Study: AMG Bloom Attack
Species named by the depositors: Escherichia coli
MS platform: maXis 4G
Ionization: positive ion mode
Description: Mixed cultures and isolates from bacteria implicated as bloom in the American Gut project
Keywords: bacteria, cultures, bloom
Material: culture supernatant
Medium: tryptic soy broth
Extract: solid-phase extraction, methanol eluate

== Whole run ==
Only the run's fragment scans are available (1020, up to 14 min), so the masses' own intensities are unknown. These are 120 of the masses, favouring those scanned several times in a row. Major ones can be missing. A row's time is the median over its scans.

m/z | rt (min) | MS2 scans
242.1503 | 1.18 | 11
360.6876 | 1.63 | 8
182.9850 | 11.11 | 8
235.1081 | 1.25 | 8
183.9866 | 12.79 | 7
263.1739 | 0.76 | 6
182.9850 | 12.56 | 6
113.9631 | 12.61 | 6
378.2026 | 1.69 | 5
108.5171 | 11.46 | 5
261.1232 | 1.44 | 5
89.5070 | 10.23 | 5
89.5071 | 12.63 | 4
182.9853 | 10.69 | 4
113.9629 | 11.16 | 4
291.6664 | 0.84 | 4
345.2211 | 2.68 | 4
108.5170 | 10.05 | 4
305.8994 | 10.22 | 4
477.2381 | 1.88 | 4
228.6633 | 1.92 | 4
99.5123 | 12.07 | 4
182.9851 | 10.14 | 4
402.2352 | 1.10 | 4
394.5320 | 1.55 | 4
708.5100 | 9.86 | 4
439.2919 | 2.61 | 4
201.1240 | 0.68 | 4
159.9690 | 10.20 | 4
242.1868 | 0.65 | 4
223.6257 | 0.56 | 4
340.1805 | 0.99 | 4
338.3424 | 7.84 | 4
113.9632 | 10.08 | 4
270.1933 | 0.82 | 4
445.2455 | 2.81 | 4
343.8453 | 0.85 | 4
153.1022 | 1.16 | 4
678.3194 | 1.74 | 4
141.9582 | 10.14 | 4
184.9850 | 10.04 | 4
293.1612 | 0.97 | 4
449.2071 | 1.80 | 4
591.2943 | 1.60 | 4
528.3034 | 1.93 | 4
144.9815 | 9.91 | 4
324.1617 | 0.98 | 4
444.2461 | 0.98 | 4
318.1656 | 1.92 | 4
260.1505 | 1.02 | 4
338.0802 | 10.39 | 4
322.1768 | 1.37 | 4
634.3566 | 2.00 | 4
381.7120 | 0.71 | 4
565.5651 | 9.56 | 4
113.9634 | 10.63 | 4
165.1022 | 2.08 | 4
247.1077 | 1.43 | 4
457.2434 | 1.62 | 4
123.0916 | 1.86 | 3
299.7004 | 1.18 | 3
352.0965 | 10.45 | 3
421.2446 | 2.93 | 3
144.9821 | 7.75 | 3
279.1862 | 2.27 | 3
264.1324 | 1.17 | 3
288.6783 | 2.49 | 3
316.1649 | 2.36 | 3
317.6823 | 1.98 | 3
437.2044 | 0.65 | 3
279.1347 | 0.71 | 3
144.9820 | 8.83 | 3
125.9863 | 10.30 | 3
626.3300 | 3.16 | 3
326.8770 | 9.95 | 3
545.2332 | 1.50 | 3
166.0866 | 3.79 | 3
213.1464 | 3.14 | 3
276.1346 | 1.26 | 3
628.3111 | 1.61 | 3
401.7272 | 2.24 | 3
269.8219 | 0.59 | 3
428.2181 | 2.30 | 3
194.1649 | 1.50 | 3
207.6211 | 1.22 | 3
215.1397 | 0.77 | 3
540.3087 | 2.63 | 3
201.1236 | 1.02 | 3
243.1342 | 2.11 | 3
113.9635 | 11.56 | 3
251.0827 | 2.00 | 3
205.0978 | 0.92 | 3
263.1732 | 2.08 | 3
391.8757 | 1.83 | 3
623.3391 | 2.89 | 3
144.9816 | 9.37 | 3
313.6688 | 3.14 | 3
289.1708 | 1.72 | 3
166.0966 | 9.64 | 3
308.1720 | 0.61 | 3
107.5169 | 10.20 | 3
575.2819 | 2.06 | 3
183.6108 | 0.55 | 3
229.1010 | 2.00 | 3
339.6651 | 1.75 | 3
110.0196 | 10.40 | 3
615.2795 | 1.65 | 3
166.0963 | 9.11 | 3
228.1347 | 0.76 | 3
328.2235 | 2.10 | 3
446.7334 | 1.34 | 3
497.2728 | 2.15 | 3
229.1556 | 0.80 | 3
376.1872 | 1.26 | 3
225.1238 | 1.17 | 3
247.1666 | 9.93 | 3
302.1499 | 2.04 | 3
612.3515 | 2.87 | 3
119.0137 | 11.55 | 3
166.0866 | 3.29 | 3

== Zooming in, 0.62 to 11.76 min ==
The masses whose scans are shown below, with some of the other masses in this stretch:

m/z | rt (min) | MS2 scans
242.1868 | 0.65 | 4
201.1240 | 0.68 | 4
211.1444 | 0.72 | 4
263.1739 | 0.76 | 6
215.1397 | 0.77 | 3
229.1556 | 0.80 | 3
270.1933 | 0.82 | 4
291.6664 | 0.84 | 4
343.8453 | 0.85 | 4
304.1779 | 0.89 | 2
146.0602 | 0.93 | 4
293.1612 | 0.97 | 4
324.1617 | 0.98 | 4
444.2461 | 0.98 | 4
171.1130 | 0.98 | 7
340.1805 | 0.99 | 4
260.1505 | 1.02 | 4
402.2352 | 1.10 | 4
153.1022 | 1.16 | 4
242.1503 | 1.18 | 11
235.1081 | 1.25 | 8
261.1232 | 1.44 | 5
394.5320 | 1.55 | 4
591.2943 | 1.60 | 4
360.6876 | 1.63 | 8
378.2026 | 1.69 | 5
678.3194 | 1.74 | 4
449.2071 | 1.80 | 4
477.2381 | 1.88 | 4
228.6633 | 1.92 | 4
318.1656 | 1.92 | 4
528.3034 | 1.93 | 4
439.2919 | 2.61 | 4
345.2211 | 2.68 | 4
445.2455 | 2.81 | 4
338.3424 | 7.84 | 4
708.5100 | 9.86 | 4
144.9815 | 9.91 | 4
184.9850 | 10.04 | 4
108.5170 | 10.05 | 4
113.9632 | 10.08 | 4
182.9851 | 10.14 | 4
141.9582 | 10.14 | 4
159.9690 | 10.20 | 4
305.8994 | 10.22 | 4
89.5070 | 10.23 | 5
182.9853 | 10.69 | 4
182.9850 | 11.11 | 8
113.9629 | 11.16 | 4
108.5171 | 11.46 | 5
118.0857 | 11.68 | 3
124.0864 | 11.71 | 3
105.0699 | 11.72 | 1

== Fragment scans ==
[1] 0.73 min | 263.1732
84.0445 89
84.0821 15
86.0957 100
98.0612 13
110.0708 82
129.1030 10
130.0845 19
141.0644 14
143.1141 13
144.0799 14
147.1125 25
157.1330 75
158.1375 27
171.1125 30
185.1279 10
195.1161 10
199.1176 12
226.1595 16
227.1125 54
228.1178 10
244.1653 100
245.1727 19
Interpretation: Low-mass fragments fit 98.0612 C5H8NO+, 86.0957 C5H12N+, 84.0821 C5H10N+, 84.0445 C4H6NO+. Commonly read as 86.0957 (leucine or isoleucine immonium), 84.0445 (glutamate or glutamine fragment), though other structures fit.

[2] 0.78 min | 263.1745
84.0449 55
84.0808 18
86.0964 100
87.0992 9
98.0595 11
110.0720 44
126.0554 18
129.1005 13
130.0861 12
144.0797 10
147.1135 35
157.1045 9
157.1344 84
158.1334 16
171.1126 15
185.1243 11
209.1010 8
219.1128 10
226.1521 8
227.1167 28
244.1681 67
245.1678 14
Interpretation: Ion formula probably C15H23N2O2+. A better scan would help confirm this. (p = 0.67).
Peak formulas, by exact mass: 219.1128: C12H15N2O2+ | 171.1126: C8H15N2O2+ | 157.1344: C8H17N2O+ | 147.1135: C6H15N2O2+ | 144.0797: C10H10N+ | 130.0861: C6H12NO2+ | 129.1005: C6H13N2O+ | 126.0554: C6H8NO2+ | 98.0595: C5H8NO+ | 86.0964: C5H12N+ | 84.0808: C5H10N+ | 84.0449: C4H6NO+

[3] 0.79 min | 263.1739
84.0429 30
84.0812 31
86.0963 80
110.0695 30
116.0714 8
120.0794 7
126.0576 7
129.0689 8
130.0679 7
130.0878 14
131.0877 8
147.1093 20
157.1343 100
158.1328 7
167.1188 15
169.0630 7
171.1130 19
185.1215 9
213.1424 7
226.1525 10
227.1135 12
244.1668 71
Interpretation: Ion formula probably C15H23N2O2+. A better scan would help confirm this. (p = 0.66).
Peak formulas, by exact mass: 171.1130: C8H15N2O2+ | 167.1188: C9H15N2O+ | 157.1343: C8H17N2O+ | 129.0689: C10H9+ | 120.0794: C8H10N+ | 116.0714: C5H10NO2+ | 86.0963: C5H12N+ | 84.0812: C5H10N+ | 84.0429: C4H6NO+

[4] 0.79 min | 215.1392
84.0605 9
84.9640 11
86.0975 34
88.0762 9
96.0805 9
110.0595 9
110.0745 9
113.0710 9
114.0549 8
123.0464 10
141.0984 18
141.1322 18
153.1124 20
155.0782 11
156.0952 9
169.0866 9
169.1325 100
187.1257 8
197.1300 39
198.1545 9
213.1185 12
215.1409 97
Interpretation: Likely formula C10H18N2O3 ([M+H]+, ion C10H19N2O3+). (p = 0.77).
Peak formulas, by exact mass: 215.1409: C10H19N2O3+ precursor | 197.1300: C10H17N2O2+ | 169.1325: C9H17N2O+ | 169.0866: C9H13O3+ | 114.0549: C5H8NO2+ | 113.0710: C5H9N2O+ | 110.0595: C6H8NO+ | 96.0805: C6H10N+ | 88.0762: C4H10NO+ | 86.0975: C5H12N+

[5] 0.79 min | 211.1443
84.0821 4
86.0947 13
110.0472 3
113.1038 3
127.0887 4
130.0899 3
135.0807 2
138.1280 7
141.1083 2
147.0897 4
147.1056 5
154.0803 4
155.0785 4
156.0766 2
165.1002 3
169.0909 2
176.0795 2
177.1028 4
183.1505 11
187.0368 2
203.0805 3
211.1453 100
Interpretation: Ion formula probably C11H19N2O2+. (p = 0.85). Class: Carboxylic acids and derivatives.
Peak formulas, by exact mass: 211.1453: C11H19N2O2+ precursor | 183.1505: C10H19N2O+ | 177.1028: C10H13N2O+ | 165.1002: C9H13N2O+ | 147.0897: C9H11N2+ | 138.1280: C9H16N+ | 135.0807: C9H11O+ | 86.0947: C5H12N+ | 84.0821: C5H10N+

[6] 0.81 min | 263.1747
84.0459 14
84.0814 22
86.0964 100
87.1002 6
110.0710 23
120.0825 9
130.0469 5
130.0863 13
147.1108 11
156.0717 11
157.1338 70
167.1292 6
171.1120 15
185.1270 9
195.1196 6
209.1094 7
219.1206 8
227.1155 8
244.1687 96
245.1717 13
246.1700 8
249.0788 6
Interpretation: Ion formula probably C15H23N2O2+. A better scan would help confirm this. (p = 0.69).
Peak formulas, by exact mass: 185.1270: C9H17N2O2+ | 171.1120: C8H15N2O2+ | 157.1338: C8H17N2O+ | 147.1108: C6H15N2O2+ | 130.0863: C6H12NO2+ | 86.0964: C5H12N+ | 84.0814: C5H10N+ | 84.0459: C4H6NO+

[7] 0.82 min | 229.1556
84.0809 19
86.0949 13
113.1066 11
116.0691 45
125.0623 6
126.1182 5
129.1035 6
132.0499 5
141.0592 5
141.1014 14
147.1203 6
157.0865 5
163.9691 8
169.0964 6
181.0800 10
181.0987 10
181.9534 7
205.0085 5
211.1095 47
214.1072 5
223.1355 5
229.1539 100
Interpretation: The ion is C11H21N2O3+. A better scan would help confirm this.

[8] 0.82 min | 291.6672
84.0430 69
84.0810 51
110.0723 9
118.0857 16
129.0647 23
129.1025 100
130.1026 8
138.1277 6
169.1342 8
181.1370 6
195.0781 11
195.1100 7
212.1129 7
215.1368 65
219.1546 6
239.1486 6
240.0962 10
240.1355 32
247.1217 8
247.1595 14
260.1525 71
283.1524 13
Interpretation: Low-mass fragments fit 84.0810 C5H10N+. Commonly read as 84.0810 (lysine or pipecolate immonium), though other structures fit.

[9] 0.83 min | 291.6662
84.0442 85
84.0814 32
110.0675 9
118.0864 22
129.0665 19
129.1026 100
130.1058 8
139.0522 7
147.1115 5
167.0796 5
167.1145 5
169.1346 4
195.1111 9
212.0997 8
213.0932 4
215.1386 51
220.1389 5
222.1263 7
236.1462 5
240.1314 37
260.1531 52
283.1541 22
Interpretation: Low-mass fragments fit 84.0814 C5H10N+. Commonly read as 84.0814 (lysine or pipecolate immonium), though other structures fit.

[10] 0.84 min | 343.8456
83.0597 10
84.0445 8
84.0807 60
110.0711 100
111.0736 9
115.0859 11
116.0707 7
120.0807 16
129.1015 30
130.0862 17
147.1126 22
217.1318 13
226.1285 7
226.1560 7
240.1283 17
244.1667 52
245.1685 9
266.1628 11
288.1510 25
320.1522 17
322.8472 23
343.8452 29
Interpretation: Low-mass fragments fit 120.0807 C8H10N+, 116.0707 C5H10NO2+, 115.0859 C5H11N2O+, 84.0807 C5H10N+, 84.0445 C4H6NO+. Commonly read as 120.0807 (phenylalanine immonium), 84.0807 (lysine or pipecolate immonium), though other structures fit.

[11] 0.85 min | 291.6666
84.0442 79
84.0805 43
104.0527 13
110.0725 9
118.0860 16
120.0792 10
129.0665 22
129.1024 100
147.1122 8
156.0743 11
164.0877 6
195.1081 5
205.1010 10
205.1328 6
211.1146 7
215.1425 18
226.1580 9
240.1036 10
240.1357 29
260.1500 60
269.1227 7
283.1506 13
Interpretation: Low-mass fragments fit 84.0805 C5H10N+. Commonly read as 84.0805 (lysine or pipecolate immonium), though other structures fit.

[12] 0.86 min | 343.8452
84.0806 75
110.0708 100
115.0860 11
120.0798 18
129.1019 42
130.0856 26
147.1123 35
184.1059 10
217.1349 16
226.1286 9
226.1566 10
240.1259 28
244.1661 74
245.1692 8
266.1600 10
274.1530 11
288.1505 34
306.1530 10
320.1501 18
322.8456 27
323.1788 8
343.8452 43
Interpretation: Low-mass fragments fit 115.0860 C5H11N2O+, 84.0806 C5H10N+. Commonly read as 84.0806 (lysine or pipecolate immonium), though other structures fit.

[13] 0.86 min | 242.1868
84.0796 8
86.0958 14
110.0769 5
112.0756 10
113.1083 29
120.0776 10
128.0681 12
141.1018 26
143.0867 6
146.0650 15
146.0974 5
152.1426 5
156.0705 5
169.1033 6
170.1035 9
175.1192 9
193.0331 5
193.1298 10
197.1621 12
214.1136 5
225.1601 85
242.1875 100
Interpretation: Ion formula probably C12H24N3O2+. (p = 0.56).
Peak formulas, by exact mass: 242.1875: C12H24N3O2+ precursor | 225.1601: C12H21N2O2+ | 152.1426: C10H18N+ | 146.0974: C10H12N+ | 141.1018: C7H13N2O+ | 120.0776: C3H10N3O2+ | 113.1083: C6H13N2+ | 112.0756: C6H10NO+ | 86.0958: C5H12N+ | 84.0796: C5H10N+

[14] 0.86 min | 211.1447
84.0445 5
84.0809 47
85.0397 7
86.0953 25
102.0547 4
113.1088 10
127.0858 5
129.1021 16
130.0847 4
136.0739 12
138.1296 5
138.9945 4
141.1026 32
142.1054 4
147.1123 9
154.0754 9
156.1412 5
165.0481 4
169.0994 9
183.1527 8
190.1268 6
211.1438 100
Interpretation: Ion formula probably C11H19N2O2+. (p = 0.61).
Peak formulas, by exact mass: 211.1438: C11H19N2O2+ precursor | 147.1123: C6H15N2O2+ | 141.1026: C7H13N2O+ | 136.0739: C8H10NO+ | 130.0847: C6H12NO2+ | 129.1021: C6H13N2O+ | 127.0858: C6H11N2O+ | 102.0547: C4H8NO2+ | 86.0953: C5H12N+ | 85.0397: C3H5N2O+ | 84.0809: C5H10N+ | 84.0445: C4H6NO+

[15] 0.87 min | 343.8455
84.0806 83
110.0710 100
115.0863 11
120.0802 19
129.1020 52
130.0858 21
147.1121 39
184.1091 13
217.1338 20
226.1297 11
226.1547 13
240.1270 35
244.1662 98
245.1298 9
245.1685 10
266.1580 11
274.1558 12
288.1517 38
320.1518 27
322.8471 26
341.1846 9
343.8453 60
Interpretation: Low-mass fragments fit 115.0863 C5H11N2O+, 84.0806 C5H10N+. Commonly read as 84.0806 (lysine or pipecolate immonium), though other structures fit.

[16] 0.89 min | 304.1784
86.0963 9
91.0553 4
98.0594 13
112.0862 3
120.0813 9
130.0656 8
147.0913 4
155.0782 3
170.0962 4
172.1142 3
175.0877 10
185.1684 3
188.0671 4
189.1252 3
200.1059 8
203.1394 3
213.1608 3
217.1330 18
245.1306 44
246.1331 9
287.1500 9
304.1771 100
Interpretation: The ion is C15H22N5O2+. (p = 1.00). Class: Carboxylic acids and derivatives.
Peak formulas, by exact mass: 304.1771: C15H22N5O2+ precursor | 287.1500: C15H19N4O2+ | 217.1330: C13H17N2O+ | 200.1059: C13H14NO+ | 175.0877: C10H11N2O+ | 170.0962: C12H12N+ | 147.0913: C9H11N2+ | 130.0656: C9H8N+ | 120.0813: C8H10N+ | 112.0862: C5H10N3+ | 98.0594: C5H8NO+ | 91.0553: C7H7+ | 86.0963: C5H12N+

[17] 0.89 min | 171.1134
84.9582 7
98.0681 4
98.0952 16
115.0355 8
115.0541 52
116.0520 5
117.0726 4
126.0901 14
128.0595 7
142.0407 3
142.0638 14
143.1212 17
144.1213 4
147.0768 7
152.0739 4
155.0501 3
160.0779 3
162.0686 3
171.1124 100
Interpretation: The ion is C8H15N2O2+. A better scan would help confirm this.

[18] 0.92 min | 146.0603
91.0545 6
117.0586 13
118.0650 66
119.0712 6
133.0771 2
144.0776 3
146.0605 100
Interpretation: The ion is C9H8NO+. A better scan would help confirm this. (p = 0.98).
Peak formulas, by exact mass: 146.0605: C9H8NO+ precursor | 118.0650: C8H8N+ | 91.0545: C7H7+

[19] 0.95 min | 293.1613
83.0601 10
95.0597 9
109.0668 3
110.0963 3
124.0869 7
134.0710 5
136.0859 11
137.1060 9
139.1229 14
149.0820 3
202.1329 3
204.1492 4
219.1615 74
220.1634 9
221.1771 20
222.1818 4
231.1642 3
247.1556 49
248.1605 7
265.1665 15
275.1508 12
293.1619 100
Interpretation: The ion is C14H21N4O3+. (p = 0.99). Class: Carboxylic acids and derivatives.
Peak formulas, by exact mass: 293.1619: C14H21N4O3+ precursor | 275.1508: C14H19N4O2+ | 265.1665: C13H21N4O2+ | 247.1556: C13H19N4O+ | 221.1771: C12H21N4+ | 204.1492: C12H18N3+ | 202.1329: C12H16N3+ | 139.1229: C8H15N2+ | 137.1060: C8H13N2+ | 136.0859: C7H10N3+ | 134.0710: C7H8N3+ | 124.0869: C6H10N3+ | 110.0963: C7H12N+ | 95.0597: C5H7N2+ | 83.0601: C4H7N2+
Ranked candidates for C14H20N4O3 [M+H]+: 10% CC(C)CC1NC=CN(C(Cc2cnc[nH]2)C(=O)O)C1=O (in silico) | 90% other

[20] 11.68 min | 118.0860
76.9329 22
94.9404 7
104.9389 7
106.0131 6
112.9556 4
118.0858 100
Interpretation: Ion formula probably C5H12NO2+.

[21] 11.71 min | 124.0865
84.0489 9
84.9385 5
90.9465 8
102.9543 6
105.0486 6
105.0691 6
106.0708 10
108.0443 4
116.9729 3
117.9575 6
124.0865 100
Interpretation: Ion formula probably C6H10N3+. A better scan would help confirm this.

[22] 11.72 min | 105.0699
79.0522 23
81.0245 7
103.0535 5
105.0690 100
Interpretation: The ion is C8H9+. A better scan would help confirm this.

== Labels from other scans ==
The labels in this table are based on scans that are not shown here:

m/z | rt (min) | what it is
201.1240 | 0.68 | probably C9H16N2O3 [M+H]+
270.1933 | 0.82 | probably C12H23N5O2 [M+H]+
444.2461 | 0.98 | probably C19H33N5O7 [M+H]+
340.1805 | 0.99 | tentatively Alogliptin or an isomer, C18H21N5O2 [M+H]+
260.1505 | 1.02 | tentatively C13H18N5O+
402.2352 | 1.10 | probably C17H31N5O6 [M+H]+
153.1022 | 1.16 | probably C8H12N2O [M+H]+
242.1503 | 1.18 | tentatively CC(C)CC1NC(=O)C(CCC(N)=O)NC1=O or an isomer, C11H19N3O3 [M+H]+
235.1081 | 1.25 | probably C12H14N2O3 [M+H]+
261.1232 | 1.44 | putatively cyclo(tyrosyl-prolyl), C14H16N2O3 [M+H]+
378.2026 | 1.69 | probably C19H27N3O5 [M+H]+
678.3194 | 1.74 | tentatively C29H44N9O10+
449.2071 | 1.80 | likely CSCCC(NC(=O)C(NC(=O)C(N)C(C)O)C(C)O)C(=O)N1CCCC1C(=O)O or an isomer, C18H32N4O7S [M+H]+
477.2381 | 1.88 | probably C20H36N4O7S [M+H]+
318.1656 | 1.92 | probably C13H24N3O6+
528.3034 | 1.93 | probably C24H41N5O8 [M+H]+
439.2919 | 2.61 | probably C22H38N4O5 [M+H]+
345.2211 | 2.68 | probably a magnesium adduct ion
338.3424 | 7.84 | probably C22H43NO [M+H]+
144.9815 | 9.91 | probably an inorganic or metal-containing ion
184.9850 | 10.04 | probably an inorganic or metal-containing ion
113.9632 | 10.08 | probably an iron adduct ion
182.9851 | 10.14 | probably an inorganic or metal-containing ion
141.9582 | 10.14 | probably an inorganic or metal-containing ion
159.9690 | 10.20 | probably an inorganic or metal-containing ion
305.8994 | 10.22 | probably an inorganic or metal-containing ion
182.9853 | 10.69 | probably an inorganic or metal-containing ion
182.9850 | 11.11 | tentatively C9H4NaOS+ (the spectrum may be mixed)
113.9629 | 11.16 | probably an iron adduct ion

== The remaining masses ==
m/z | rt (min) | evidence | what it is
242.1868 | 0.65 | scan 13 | tentatively C12H24N3O2+
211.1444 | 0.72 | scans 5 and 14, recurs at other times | tentatively C11H19N2O2+ (perhaps background, or a peak's tail)
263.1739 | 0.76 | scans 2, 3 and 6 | tentatively C15H23N2O2+
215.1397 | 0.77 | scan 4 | probably C10H18N2O3 [M+H]+
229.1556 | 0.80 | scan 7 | probably C11H21N2O3+
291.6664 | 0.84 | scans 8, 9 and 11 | unlabelled
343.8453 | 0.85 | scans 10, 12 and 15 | unlabelled
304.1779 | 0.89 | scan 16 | C15H22N5O2+
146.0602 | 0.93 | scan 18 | probably C9H8NO+
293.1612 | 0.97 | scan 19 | C14H21N4O3+
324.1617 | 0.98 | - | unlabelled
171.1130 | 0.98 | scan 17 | probably C8H15N2O2+
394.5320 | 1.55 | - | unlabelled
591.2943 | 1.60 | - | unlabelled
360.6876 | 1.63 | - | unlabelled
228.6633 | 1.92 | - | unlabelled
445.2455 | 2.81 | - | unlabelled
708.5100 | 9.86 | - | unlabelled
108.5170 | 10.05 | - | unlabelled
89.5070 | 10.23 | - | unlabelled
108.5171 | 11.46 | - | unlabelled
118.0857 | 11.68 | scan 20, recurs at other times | tentatively C5H12NO2+ (perhaps background, or a peak's tail)
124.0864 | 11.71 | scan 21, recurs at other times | tentatively C6H10N3+ (perhaps background, or a peak's tail)
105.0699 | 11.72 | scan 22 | probably C8H9+